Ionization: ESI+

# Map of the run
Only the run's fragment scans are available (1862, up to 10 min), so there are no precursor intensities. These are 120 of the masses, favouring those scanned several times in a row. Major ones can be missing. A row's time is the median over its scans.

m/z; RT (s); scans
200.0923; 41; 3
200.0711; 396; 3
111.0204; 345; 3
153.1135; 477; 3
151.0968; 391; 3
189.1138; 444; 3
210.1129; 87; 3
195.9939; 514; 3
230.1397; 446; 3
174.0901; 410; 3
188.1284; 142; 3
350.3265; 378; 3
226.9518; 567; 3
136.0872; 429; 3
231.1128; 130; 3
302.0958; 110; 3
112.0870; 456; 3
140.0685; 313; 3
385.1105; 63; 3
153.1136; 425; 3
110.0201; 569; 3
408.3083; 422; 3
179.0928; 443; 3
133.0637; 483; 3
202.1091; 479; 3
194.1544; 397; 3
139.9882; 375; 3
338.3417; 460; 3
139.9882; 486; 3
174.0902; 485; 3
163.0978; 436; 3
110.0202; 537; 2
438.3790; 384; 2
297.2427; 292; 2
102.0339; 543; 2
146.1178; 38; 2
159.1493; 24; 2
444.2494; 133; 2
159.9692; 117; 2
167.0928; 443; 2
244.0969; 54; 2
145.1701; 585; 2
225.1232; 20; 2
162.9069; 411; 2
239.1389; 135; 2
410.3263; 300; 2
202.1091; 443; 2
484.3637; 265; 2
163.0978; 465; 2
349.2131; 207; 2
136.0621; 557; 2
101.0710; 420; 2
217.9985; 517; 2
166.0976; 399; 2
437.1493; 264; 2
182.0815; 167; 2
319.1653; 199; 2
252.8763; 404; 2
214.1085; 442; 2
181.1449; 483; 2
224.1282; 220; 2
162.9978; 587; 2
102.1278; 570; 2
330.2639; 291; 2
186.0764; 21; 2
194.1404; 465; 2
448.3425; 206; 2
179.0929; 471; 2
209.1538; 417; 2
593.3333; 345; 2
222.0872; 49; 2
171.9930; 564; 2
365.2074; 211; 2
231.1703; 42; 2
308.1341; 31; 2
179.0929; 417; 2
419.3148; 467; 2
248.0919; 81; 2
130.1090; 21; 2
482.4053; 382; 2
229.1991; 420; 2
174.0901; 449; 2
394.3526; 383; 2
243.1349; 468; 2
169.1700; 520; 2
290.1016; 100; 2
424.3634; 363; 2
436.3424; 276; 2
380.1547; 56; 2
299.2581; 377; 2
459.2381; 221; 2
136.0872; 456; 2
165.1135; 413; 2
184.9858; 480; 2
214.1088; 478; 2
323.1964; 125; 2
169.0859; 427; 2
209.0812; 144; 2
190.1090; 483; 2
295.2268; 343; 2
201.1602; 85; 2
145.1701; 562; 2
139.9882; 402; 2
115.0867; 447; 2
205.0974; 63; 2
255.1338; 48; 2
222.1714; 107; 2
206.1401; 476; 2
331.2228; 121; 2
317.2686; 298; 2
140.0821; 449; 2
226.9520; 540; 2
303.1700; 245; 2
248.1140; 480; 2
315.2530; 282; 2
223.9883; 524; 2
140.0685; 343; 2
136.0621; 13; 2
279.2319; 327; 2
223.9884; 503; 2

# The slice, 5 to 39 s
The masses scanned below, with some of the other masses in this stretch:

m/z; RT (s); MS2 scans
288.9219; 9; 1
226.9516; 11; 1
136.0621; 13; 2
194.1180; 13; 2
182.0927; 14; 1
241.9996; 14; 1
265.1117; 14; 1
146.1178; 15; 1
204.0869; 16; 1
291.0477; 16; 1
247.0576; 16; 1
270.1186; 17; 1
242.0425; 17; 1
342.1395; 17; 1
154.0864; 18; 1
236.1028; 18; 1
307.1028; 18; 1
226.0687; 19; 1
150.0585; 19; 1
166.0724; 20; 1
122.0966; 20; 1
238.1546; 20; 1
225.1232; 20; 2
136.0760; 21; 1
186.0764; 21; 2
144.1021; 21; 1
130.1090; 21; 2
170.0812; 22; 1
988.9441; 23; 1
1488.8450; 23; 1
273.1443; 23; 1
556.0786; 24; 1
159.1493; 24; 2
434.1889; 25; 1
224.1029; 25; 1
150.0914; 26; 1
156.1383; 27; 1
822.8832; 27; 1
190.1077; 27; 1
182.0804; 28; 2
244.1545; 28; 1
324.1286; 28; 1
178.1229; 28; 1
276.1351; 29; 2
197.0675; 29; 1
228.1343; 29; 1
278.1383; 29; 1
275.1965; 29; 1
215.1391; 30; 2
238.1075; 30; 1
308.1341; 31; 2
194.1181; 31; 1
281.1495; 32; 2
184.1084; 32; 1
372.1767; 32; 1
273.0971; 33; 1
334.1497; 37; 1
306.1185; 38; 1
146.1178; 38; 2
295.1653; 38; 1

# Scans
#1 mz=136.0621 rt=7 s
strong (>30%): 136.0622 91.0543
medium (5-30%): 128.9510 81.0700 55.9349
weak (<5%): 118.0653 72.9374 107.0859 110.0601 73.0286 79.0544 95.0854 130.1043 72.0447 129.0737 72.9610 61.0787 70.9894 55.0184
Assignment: Ion formula probably C5H6N5+.

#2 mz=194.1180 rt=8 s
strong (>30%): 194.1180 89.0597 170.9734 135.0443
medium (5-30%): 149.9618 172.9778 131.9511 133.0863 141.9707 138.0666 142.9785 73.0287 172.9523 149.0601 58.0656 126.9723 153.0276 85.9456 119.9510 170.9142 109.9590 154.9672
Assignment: Ion formula probably C11H16NO2+. This scan alone may not settle the call.

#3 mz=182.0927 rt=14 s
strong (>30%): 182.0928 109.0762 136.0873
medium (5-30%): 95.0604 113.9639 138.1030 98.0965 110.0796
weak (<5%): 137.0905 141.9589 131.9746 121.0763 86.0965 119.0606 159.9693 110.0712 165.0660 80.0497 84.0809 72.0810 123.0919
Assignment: Likely formula C8H11N3O2 ([M+H]+, ion C8H12N3O2+). Estimated probability 0.95.
Peak assignments:
m/z 95.0604 C5H7N2+ (loss of C3H5NO2)
m/z 98.0965 C6H12N+ (loss of C2N2O2)
m/z 109.0762 C6H9N2+ (loss of C2H3NO2)
m/z 121.0763 C7H9N2+ (loss of CH3NO2)
m/z 136.0873 C7H10N3+ (loss of CH2O2)
m/z 138.1030 C7H12N3+ (loss of CO2)
m/z 182.0928 C8H12N3O2+ (precursor)
Ranked candidates for C8H11N3O2 [M+H]+:
CC1NC(C(=O)O)Cc2[nH]cnc21 0.34
CC1(C(=O)O)Cc2nc[nH]c2CN1 0.05
other 0.61

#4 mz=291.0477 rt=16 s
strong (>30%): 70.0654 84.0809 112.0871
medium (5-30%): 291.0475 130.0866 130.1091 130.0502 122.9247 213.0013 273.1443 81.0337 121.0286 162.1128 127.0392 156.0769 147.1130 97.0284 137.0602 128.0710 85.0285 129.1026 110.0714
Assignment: Fragments with one fitting formula: 156.0769 C6H10N3O2+, 137.0602 C8H9O2+, 130.0866 C6H12NO2+, 130.0502 C5H8NO3+, 128.0710 C6H10NO2+, 127.0392 C6H7O3+, 112.0871 C5H10N3+, 110.0714 C5H8N3+, 97.0284 C5H5O2+, 85.0285 C4H5O2+, 84.0809 C5H10N+, 81.0337 C5H5O+, 70.0654 C4H8N+. No formula scored well. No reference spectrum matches.

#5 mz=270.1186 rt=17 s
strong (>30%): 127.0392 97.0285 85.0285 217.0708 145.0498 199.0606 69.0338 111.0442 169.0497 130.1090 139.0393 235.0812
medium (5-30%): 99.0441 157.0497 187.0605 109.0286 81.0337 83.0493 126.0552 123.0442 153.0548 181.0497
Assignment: Likely formula C9H16O8 ([M+NH4]+, ion C9H20NO8+). Estimated probability 0.99.
Peak assignments:
m/z 69.0338 C4H5O+
m/z 81.0337 C5H5O+
m/z 83.0493 C5H7O+
m/z 85.0285 C4H5O2+
m/z 97.0285 C5H5O2+
m/z 99.0441 C5H7O2+
m/z 109.0286 C6H5O2+
m/z 111.0442 C6H7O2+
m/z 123.0442 C7H7O2+
m/z 127.0392 C6H7O3+
m/z 139.0393 C7H7O3+
m/z 145.0498 C6H9O4+
m/z 153.0548 C8H9O3+
m/z 157.0497 C7H9O4+
m/z 169.0497 C8H9O4+
m/z 181.0497 C9H9O4+
m/z 187.0605 C8H11O5+
m/z 199.0606 C9H11O5+
m/z 217.0708 C9H13O6+ (loss of 2 H2O + NH3)
m/z 235.0812 C9H15O7+ (loss of H2O + NH3)

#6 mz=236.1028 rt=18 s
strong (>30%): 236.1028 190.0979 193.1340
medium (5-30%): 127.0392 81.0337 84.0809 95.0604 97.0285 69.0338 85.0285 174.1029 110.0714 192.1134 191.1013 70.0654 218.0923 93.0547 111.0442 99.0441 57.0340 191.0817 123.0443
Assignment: Likely formula C11H13N3O3 ([M+H]+, ion C11H14N3O3+). Estimated probability 0.77.
Peak assignments:
m/z 57.0340 C3H5O+ (loss of C8H9N3O2)
m/z 69.0338 C4H5O+ (loss of C7H9N3O2)
m/z 70.0654 C4H8N+ (loss of C7H6N2O3)
m/z 81.0337 C5H5O+ (loss of C6H9N3O2)
m/z 84.0809 C5H10N+ (loss of C6H4N2O3)
m/z 85.0285 C4H5O2+ (loss of C7H9N3O)
m/z 93.0547 C3H9O3+ (loss of C8H5N3)
m/z 95.0604 C5H7N2+ (loss of C6H7NO3)
m/z 97.0285 C5H5O2+ (loss of C6H9N3O)
m/z 99.0441 C5H7O2+ (loss of C6H7N3O)
m/z 110.0714 C5H8N3+ (loss of C6H6O3)
m/z 111.0442 C6H7O2+ (loss of C5H7N3O)
m/z 123.0443 C7H7O2+ (loss of C4H7N3O)
m/z 127.0392 C6H7O3+ (loss of C5H7N3)
m/z 174.1029 C10H12N3+ (loss of CH2O3)
m/z 190.0979 C10H12N3O+ (loss of CH2O2)
m/z 191.0817 C10H11N2O2+ (loss of CH3NO)
m/z 192.1134 C10H14N3O+ (loss of CO2)
m/z 218.0923 C11H12N3O2+ (loss of H2O)
m/z 236.1028 C11H14N3O3+ (precursor)

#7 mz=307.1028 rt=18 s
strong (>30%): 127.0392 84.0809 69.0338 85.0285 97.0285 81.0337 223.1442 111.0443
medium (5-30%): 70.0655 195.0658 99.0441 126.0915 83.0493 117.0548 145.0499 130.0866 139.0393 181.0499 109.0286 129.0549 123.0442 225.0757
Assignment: Mass differences fit C6H10O5 to 145.0499, C6H12O6 to 127.0392. Fragments with one fitting formula: 145.0499 C6H9O4+, 139.0393 C7H7O3+, 130.0866 C6H12NO2+, 129.0549 C6H9O3+, 127.0392 C6H7O3+, 126.0915 C7H12NO+, 123.0442 C7H7O2+, 117.0548 C5H9O3+, 111.0443 C6H7O2+, 109.0286 C6H5O2+, 99.0441 C5H7O2+, 97.0285 C5H5O2+, 85.0285 C4H5O2+, 84.0809 C5H10N+, 83.0493 C5H7O+, 81.0337 C5H5O+, 70.0655 C4H8N+, 69.0338 C4H5O+. No formula scored well. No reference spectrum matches.

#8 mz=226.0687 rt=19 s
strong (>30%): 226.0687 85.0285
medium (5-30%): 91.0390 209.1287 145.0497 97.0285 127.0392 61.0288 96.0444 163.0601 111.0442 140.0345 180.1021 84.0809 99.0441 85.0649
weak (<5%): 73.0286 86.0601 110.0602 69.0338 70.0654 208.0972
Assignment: Ion formula C8H13NNaO5+; adduct and structure open. This ion alone may not settle the call. Estimated probability 0.95.
Peak assignments:
m/z 61.0288 C2H5O2+ (loss of C6H8NNaO3)
m/z 69.0338 C4H5O+ (loss of C4H8NNaO4)
m/z 70.0654 C4H8N+ (loss of C4H5NaO5)
m/z 73.0286 C3H5O2+ (loss of C5H8NNaO3)
m/z 84.0809 C5H10N+ (loss of C3H3NaO5)
m/z 85.0285 C4H5O2+ (loss of C4H8NNaO3)
m/z 85.0649 C5H9O+ (loss of C3H4NNaO4)
m/z 86.0601 C4H8NO+ (loss of C4H5NaO4)
m/z 91.0390 C3H7O3+ (loss of C5H6NNaO2)
m/z 96.0444 C5H6NO+ (loss of C3H7NaO4)
m/z 97.0285 C5H5O2+ (loss of C3H8NNaO3)
m/z 99.0441 C5H7O2+ (loss of C3H6NNaO3)
m/z 110.0602 C6H8NO+ (loss of C2H5NaO4)
m/z 111.0442 C6H7O2+ (loss of C2H6NNaO3)
m/z 127.0392 C6H7O3+ (loss of C2H6NNaO2)
m/z 140.0345 C6H6NO3+
m/z 145.0497 C6H9O4+ (loss of C2H4NNaO)
m/z 163.0601 C6H11O5+ (loss of C2H2NNa)
m/z 226.0687 C8H13NNaO5+ (precursor)

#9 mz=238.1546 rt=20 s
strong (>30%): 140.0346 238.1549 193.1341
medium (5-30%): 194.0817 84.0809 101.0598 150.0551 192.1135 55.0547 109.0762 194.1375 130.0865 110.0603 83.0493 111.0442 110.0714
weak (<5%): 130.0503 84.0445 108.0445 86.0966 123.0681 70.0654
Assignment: Mass differences fit CH3NO to 193.1341. Fragments with one fitting formula: 130.0865 C6H12NO2+, 111.0442 C6H7O2+, 110.0714 C5H8N3+, 110.0603 C6H8NO+, 109.0762 C6H9N2+, 101.0598 C5H9O2+, 84.0809 C5H10N+, 83.0493 C5H7O+, 55.0547 C4H7+. No formula scored well. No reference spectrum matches.

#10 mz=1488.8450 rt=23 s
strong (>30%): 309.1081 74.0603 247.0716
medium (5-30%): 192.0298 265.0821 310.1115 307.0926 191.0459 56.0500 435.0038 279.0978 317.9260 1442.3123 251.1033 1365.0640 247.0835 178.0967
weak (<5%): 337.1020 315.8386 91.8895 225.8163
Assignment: Fragments with one fitting formula: 74.0603 C3H8NO+, 56.0500 C3H6N+. No formula scored well. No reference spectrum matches.

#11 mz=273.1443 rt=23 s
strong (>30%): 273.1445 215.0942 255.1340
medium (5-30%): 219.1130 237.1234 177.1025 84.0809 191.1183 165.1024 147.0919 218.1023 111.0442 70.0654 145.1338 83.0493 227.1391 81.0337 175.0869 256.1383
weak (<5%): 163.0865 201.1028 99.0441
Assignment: Likely formula C12H20N2O5 ([M+H]+, ion C12H21N2O5+). Estimated probability 0.91.
Peak assignments:
m/z 70.0654 C4H8N+
m/z 81.0337 C5H5O+ (loss of C7H16N2O4)
m/z 83.0493 C5H7O+ (loss of C7H14N2O4)
m/z 84.0809 C5H10N+ (loss of C7H11NO5)
m/z 99.0441 C5H7O2+ (loss of C7H14N2O3)
m/z 111.0442 C6H7O2+ (loss of C6H14N2O3)
m/z 145.1338 C7H17N2O+ (loss of C5H4O4)
m/z 147.0919 C9H11N2+
m/z 163.0865 C9H11N2O+
m/z 165.1024 C9H13N2O+ (loss of C3H8O4)
m/z 175.0869 C10H11N2O+
m/z 177.1025 C10H13N2O+
m/z 191.1183 C11H15N2O+
m/z 201.1028 C12H13N2O+
m/z 218.1023 C9H16NO5+ (loss of C3H5N)
m/z 219.1130 C12H15N2O2+ (loss of 3 H2O)
m/z 227.1391 C11H19N2O3+ (loss of CH2O2)
m/z 237.1234 C12H17N2O3+ (loss of 2 H2O)
m/z 255.1340 C12H19N2O4+ (loss of H2O)
m/z 273.1445 C12H21N2O5+ (precursor)
Ranked candidates for C12H20N2O5 [M+H]+:
4-[5-(3,4-dihydroxybutyl)pyrazin-2-yl]butane-1,2,3-triol, OCC(O)CCc1cnc(CC(O)C(O)CO)cn1 0.22
1-[6-(4-hydroxybutyl)pyrazin-2-yl]butane-1,2,3,4-tetrol, OCCCCc1cncc(C(O)C(O)C(O)CO)n1 0.06
4-[6-(2,3-dihydroxybutyl)pyrazin-2-yl]butane-1,2,3-triol, CC(O)C(O)Cc1cncc(CC(O)C(O)CO)n1 0.04
4-[5-(2,3-dihydroxybutyl)pyrazin-2-yl]butane-1,2,3-triol, CC(O)C(O)Cc1cnc(CC(O)C(O)CO)cn1 0.03
other 0.65

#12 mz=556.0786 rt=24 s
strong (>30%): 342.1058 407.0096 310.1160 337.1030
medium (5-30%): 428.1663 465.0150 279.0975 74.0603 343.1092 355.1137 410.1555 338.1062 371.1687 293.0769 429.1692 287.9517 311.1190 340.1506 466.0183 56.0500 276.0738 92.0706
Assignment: Mass differences fit C3H9NO2 to 465.0150. Fragments with one fitting formula: 92.0706 C3H10NO2+, 74.0603 C3H8NO+, 56.0500 C3H6N+. No formula scored well. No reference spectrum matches.

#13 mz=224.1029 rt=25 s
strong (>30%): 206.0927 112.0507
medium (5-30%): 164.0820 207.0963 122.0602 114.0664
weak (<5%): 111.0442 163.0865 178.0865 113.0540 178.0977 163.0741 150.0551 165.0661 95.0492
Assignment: Likely formula C10H13N3O3 ([M+H]+, ion C10H14N3O3+). Estimated probability 0.81.
Peak assignments:
m/z 112.0507 C4H6N3O+ (loss of C6H8O2)
m/z 114.0664 C4H8N3O+ (loss of C6H6O2)
m/z 122.0602 C7H8NO+ (loss of C3H6N2O2)
m/z 164.0820 C8H10N3O+ (loss of C2H4O2)
m/z 206.0927 C10H12N3O2+ (loss of H2O)

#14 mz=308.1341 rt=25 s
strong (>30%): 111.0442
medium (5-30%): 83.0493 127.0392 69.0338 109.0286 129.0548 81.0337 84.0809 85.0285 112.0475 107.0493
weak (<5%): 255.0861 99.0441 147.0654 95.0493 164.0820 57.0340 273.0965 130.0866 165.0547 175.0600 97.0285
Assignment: Ion formula C12H22NO8+; adduct and structure open. Estimated probability 0.99.
Peak assignments:
m/z 69.0338 C4H5O+
m/z 81.0337 C5H5O+
m/z 83.0493 C5H7O+
m/z 85.0285 C4H5O2+
m/z 99.0441 C5H7O2+
m/z 107.0493 C7H7O+
m/z 109.0286 C6H5O2+
m/z 111.0442 C6H7O2+ (loss of C6H15NO6)
m/z 127.0392 C6H7O3+ (loss of C6H15NO5)
m/z 129.0548 C6H9O3+ (loss of C6H13NO5)
m/z 255.0861 C12H15O6+ (loss of 2 H2O + NH3)

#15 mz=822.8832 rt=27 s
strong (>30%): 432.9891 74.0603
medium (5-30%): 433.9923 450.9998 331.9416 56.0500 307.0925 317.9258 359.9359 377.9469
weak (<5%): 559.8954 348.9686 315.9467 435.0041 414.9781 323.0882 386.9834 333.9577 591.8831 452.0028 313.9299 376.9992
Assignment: Fragments with one fitting formula: 74.0603 C3H8NO+, 56.0500 C3H6N+. No formula scored well. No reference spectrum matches.

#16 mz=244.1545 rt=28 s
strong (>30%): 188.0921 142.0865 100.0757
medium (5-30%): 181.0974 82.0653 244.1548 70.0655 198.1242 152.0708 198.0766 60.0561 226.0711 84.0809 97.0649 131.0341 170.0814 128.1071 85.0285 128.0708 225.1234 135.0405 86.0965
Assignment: Ion formula probably C12H22NO4+. Estimated probability 0.88.
Peak assignments:
m/z 70.0655 C4H8N+ (loss of C8H14O4)
m/z 82.0653 C5H8N+ (loss of C7H14O4)
m/z 84.0809 C5H10N+ (loss of C7H12O4)
m/z 85.0285 C4H5O2+ (loss of C8H17NO2)
m/z 86.0965 C5H12N+ (loss of C7H10O4)
m/z 97.0649 C6H9O+ (loss of C6H13NO3)
m/z 100.0757 C5H10NO+ (loss of C7H12O3)
m/z 128.0708 C6H10NO2+ (loss of C6H12O2)
m/z 128.1071 C7H14NO+ (loss of C5H8O3)
m/z 131.0341 C5H7O4+ (loss of C7H15N)
m/z 142.0865 C7H12NO2+ (loss of C5H10O2)
m/z 170.0814 C8H12NO3+ (loss of C4H10O)
m/z 188.0921 C8H14NO4+ (loss of C4H8)
m/z 244.1548 C12H22NO4+ (precursor)

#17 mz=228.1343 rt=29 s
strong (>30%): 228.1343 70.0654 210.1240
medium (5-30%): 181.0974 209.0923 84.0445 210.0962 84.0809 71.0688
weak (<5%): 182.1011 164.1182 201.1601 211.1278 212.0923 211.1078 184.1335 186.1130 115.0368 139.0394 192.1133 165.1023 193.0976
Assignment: Ion formula probably C10H18N3O3+. Estimated probability 0.80.
Peak assignments:
m/z 70.0654 C4H8N+ (loss of C6H10N2O3)
m/z 84.0445 C4H6NO+ (loss of C6H12N2O2)
m/z 84.0809 C5H10N+ (loss of C5H8N2O3)
m/z 139.0394 C7H7O3+ (loss of C3H11N3)
m/z 164.1182 C9H14N3+ (loss of CH2O2 + H2O)
m/z 165.1023 C9H13N2O+ (loss of CH5NO2)
m/z 181.0974 C9H13N2O2+ (loss of CH5NO)
m/z 186.1130 C9H16NO3+ (loss of CH2N2)
m/z 192.1133 C10H14N3O+ (loss of 2 H2O)
m/z 193.0976 C10H13N2O2+ (loss of H2O + NH3)
m/z 210.1240 C10H16N3O2+ (loss of H2O)
m/z 211.1078 C10H15N2O3+ (loss of NH3)
m/z 228.1343 C10H18N3O3+ (precursor)

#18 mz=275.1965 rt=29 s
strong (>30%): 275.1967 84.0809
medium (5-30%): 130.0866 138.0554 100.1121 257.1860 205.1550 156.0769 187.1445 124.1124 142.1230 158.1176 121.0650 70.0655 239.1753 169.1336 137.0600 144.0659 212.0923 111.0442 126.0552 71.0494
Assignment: Likely formula C13H26N2O4 ([M+H]+, ion C13H27N2O4+). Estimated probability 0.90. Class: Carboxylic acids and derivatives.
Peak assignments:
m/z 70.0655 C4H8N+
m/z 71.0494 C4H7O+
m/z 84.0809 C5H10N+ (loss of C8H17NO4)
m/z 100.1121 C6H14N+ (loss of C7H13NO4)
m/z 111.0442 C6H7O2+
m/z 121.0650 C8H9O+
m/z 124.1124 C8H14N+ (loss of C5H13NO4)
m/z 126.0552 C6H8NO2+
m/z 130.0866 C6H12NO2+ (loss of C7H15NO2)
m/z 137.0600 C8H9O2+
m/z 138.0554 C7H8NO2+
m/z 142.1230 C8H16NO+ (loss of C5H11NO3)
m/z 144.0659 C6H10NO3+ (loss of C7H17NO)
m/z 158.1176 C8H16NO2+ (loss of C5H11NO2)
m/z 169.1336 C9H17N2O+ (loss of C4H10O3)
m/z 187.1445 C9H19N2O2+ (loss of C4H8O2)
m/z 205.1550 C9H21N2O3+ (loss of C4H6O)
m/z 239.1753 C13H23N2O2+ (loss of 2 H2O)
m/z 257.1860 C13H25N2O3+ (loss of H2O)
m/z 275.1967 C13H27N2O4+ (precursor)
Ranked candidates for C13H26N2O4 [M+H]+:
CCCC(=O)NC(CCCCNCC(C)O)C(=O)O (in silico) 0.22
other 0.78

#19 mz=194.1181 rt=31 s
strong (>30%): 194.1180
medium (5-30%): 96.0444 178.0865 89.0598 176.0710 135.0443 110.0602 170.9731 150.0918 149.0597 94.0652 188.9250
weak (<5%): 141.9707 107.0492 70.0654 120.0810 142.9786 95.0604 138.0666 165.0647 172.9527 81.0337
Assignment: Ion formula probably C11H16NO2+. Estimated probability 0.78.
Peak assignments:
m/z 70.0654 C4H8N+ (loss of C7H8O2)
m/z 81.0337 C5H5O+ (loss of C6H11NO)
m/z 94.0652 C6H8N+ (loss of C5H8O2)
m/z 96.0444 C5H6NO+ (loss of C6H10O)
m/z 107.0492 C7H7O+ (loss of C4H9NO)
m/z 110.0602 C6H8NO+ (loss of C5H8O)
m/z 120.0810 C8H10N+ (loss of C3H6O2)
m/z 135.0443 C8H7O2+ (loss of C3H9N)
m/z 149.0597 C9H9O2+ (loss of C2H7N)
m/z 150.0918 C9H12NO+ (loss of C2H4O)
m/z 178.0865 C10H12NO2+ (loss of CH4)
m/z 194.1180 C11H16NO2+ (precursor)

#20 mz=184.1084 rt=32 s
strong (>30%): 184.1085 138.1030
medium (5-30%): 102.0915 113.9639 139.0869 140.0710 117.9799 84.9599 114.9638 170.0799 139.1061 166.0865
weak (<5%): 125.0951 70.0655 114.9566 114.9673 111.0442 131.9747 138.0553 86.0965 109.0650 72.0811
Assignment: Mass differences fit CH3NO to 139.0869, CH2O2 to 138.1030. Fragments with one fitting formula: 140.0710 C7H10NO2+, 139.0869 C7H11N2O+, 138.1030 C7H12N3+, 111.0442 C6H7O2+, 102.0915 C5H12NO+, 70.0655 C4H8N+. Formula candidates: C8H14N3O2+ 0.38. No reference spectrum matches.

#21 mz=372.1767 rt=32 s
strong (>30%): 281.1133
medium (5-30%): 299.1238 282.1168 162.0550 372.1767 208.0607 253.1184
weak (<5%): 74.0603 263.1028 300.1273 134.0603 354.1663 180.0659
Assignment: Likely formula C16H25N3O7 ([M+H]+, ion C16H26N3O7+). Estimated probability 0.98. Class: Benzene and substituted derivatives.
Peak assignments:
m/z 162.0550 C9H8NO2+
m/z 208.0607 C10H10NO4+ (loss of C6H16N2O3)
m/z 253.1184 C12H17N2O4+ (loss of C4H9NO3)
m/z 281.1133 C13H17N2O5+ (loss of C3H9NO2)
m/z 299.1238 C13H19N2O6+ (loss of C3H7NO)
m/z 372.1767 C16H26N3O7+ (precursor)

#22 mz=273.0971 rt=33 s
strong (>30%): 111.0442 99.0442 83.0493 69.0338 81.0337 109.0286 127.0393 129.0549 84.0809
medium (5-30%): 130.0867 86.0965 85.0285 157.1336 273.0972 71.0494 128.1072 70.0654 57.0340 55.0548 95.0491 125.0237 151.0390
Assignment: Mass differences fit C6H10O4 to 127.0393, C6H10O5 to 111.0442. Fragments with one fitting formula: 130.0867 C6H12NO2+, 129.0549 C6H9O3+, 127.0393 C6H7O3+, 125.0237 C6H5O3+, 111.0442 C6H7O2+, 109.0286 C6H5O2+, 99.0442 C5H7O2+, 95.0491 C6H7O+, 86.0965 C5H12N+, 85.0285 C4H5O2+, 84.0809 C5H10N+, 83.0493 C5H7O+, 81.0337 C5H5O+, 71.0494 C4H7O+, 70.0654 C4H8N+, 69.0338 C4H5O+, 57.0340 C3H5O+, 55.0548 C4H7+. No formula scored well. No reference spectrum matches.

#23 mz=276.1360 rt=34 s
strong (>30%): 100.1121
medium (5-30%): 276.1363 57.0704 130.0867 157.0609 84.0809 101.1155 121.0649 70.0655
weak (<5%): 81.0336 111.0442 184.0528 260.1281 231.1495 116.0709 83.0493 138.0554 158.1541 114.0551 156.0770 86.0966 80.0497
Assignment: Fragments with one fitting formula: 157.0609 C6H9N2O3+, 130.0867 C6H12NO2+, 121.0649 C8H9O+, 100.1121 C6H14N+, 84.0809 C5H10N+, 70.0655 C4H8N+, 57.0704 C4H9+. Formula candidates: C12H23NO4P+ 0.40. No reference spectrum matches.

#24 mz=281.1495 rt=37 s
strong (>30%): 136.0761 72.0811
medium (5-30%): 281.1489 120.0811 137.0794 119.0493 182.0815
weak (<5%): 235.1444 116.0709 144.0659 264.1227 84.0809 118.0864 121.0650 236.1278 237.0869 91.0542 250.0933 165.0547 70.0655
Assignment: [M+H]+ of C14H20N2O4; a weak lead is Val-Tyr, CC(C)C(N)C(=O)NC(Cc1ccc(O)cc1)C(=O)O or something close to it. Estimated probability 0.68. Class: Carboxylic acids and derivatives.
Peak assignments:
m/z 72.0811 C4H10N+
m/z 119.0493 C8H7O+ (loss of C6H14N2O3)
m/z 120.0811 C8H10N+ (loss of C6H11NO4)
m/z 136.0761 C8H10NO+ (loss of C6H11NO3)
m/z 182.0815 C9H12NO3+ (loss of C5H9NO)
m/z 235.1444 C13H19N2O2+ (loss of CH2O2)
m/z 281.1489 C14H21N2O4+ (precursor)
Ranked candidates for C14H20N2O4 [M+H]+:
Val-Tyr, CC(C)C(N)C(=O)NC(Cc1ccc(O)cc1)C(=O)O 0.22
Tyrosyl-Valine, CC(C)C(NC(=O)C(N)Cc1ccc(O)cc1)C(=O)O 0.05
other 0.73

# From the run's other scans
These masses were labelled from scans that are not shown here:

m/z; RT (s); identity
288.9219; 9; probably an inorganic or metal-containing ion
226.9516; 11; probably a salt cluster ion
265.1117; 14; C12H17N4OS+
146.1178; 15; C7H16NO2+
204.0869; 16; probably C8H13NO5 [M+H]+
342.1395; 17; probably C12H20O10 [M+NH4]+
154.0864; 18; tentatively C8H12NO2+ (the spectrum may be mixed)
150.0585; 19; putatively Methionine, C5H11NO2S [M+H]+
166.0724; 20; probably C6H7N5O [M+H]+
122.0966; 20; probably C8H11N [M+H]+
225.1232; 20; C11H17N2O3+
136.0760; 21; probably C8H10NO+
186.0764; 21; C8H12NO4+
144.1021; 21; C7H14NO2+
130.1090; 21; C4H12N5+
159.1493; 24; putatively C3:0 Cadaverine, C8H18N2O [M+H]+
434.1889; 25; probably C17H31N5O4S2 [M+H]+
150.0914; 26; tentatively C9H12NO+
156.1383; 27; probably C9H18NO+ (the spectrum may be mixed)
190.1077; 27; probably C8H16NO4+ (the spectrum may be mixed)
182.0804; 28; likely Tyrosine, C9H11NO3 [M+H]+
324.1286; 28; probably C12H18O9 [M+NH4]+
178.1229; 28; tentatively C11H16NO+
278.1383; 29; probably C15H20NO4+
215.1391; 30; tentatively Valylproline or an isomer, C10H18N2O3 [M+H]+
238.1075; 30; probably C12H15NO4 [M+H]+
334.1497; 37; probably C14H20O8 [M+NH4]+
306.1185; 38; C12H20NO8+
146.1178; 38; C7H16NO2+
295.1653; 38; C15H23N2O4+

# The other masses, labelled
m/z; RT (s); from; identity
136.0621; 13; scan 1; tentatively C5H6N5+
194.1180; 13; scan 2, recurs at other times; tentatively C11H16NO2+ (perhaps background, or a peak's tail)
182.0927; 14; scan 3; probably C8H11N3O2 [M+H]+
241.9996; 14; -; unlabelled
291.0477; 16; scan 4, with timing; probably [M+K]+ of the molecule that gives 270.1186 (C9H16O8)
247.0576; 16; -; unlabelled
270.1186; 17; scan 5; probably C9H16O8 [M+NH4]+
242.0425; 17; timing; probably [M+K]+ of the molecule that gives 204.0869 (C8H13NO5)
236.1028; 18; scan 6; probably C11H13N3O3 [M+H]+
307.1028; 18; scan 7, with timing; probably [M+H-H2O]+ of the molecule that gives 342.1395 (C12H20O10)
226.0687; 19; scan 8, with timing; probably [M+Na]+ of the molecule that gives 204.0869 (C8H13NO5)
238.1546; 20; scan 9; unlabelled
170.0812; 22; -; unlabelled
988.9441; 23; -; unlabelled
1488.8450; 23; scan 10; unlabelled
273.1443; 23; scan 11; probably C12H20N2O5 [M+H]+
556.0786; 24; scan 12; unlabelled
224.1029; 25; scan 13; probably C10H13N3O3 [M+H]+
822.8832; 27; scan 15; unlabelled
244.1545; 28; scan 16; tentatively C12H22NO4+
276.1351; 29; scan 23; unlabelled
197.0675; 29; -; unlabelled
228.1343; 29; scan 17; tentatively C10H18N3O3+
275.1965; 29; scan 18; probably C13H26N2O4 [M+H]+
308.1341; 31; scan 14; C12H22NO8+
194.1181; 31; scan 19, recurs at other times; tentatively C11H16NO2+ (perhaps background, or a peak's tail)
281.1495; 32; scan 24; tentatively Val-Tyr or an isomer, C14H20N2O4 [M+H]+
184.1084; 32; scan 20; unlabelled
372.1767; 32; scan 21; probably C16H25N3O7 [M+H]+
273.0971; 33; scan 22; unlabelled

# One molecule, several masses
- At 16 s, 3 masses probably come from one molecule, C8H13NO5: 204.0869 [M+H]+, 226.0687 [M+Na]+ and 242.0425 [M+K]+.
- At 17 s, 2 masses probably come from one molecule, C9H16O8: 270.1186 [M+NH4]+ and 291.0477 [M+K]+.
- At 17 s, 2 masses probably come from one molecule, C12H20O10: 342.1395 [M+NH4]+ and 307.1028 [M+H-H2O]+.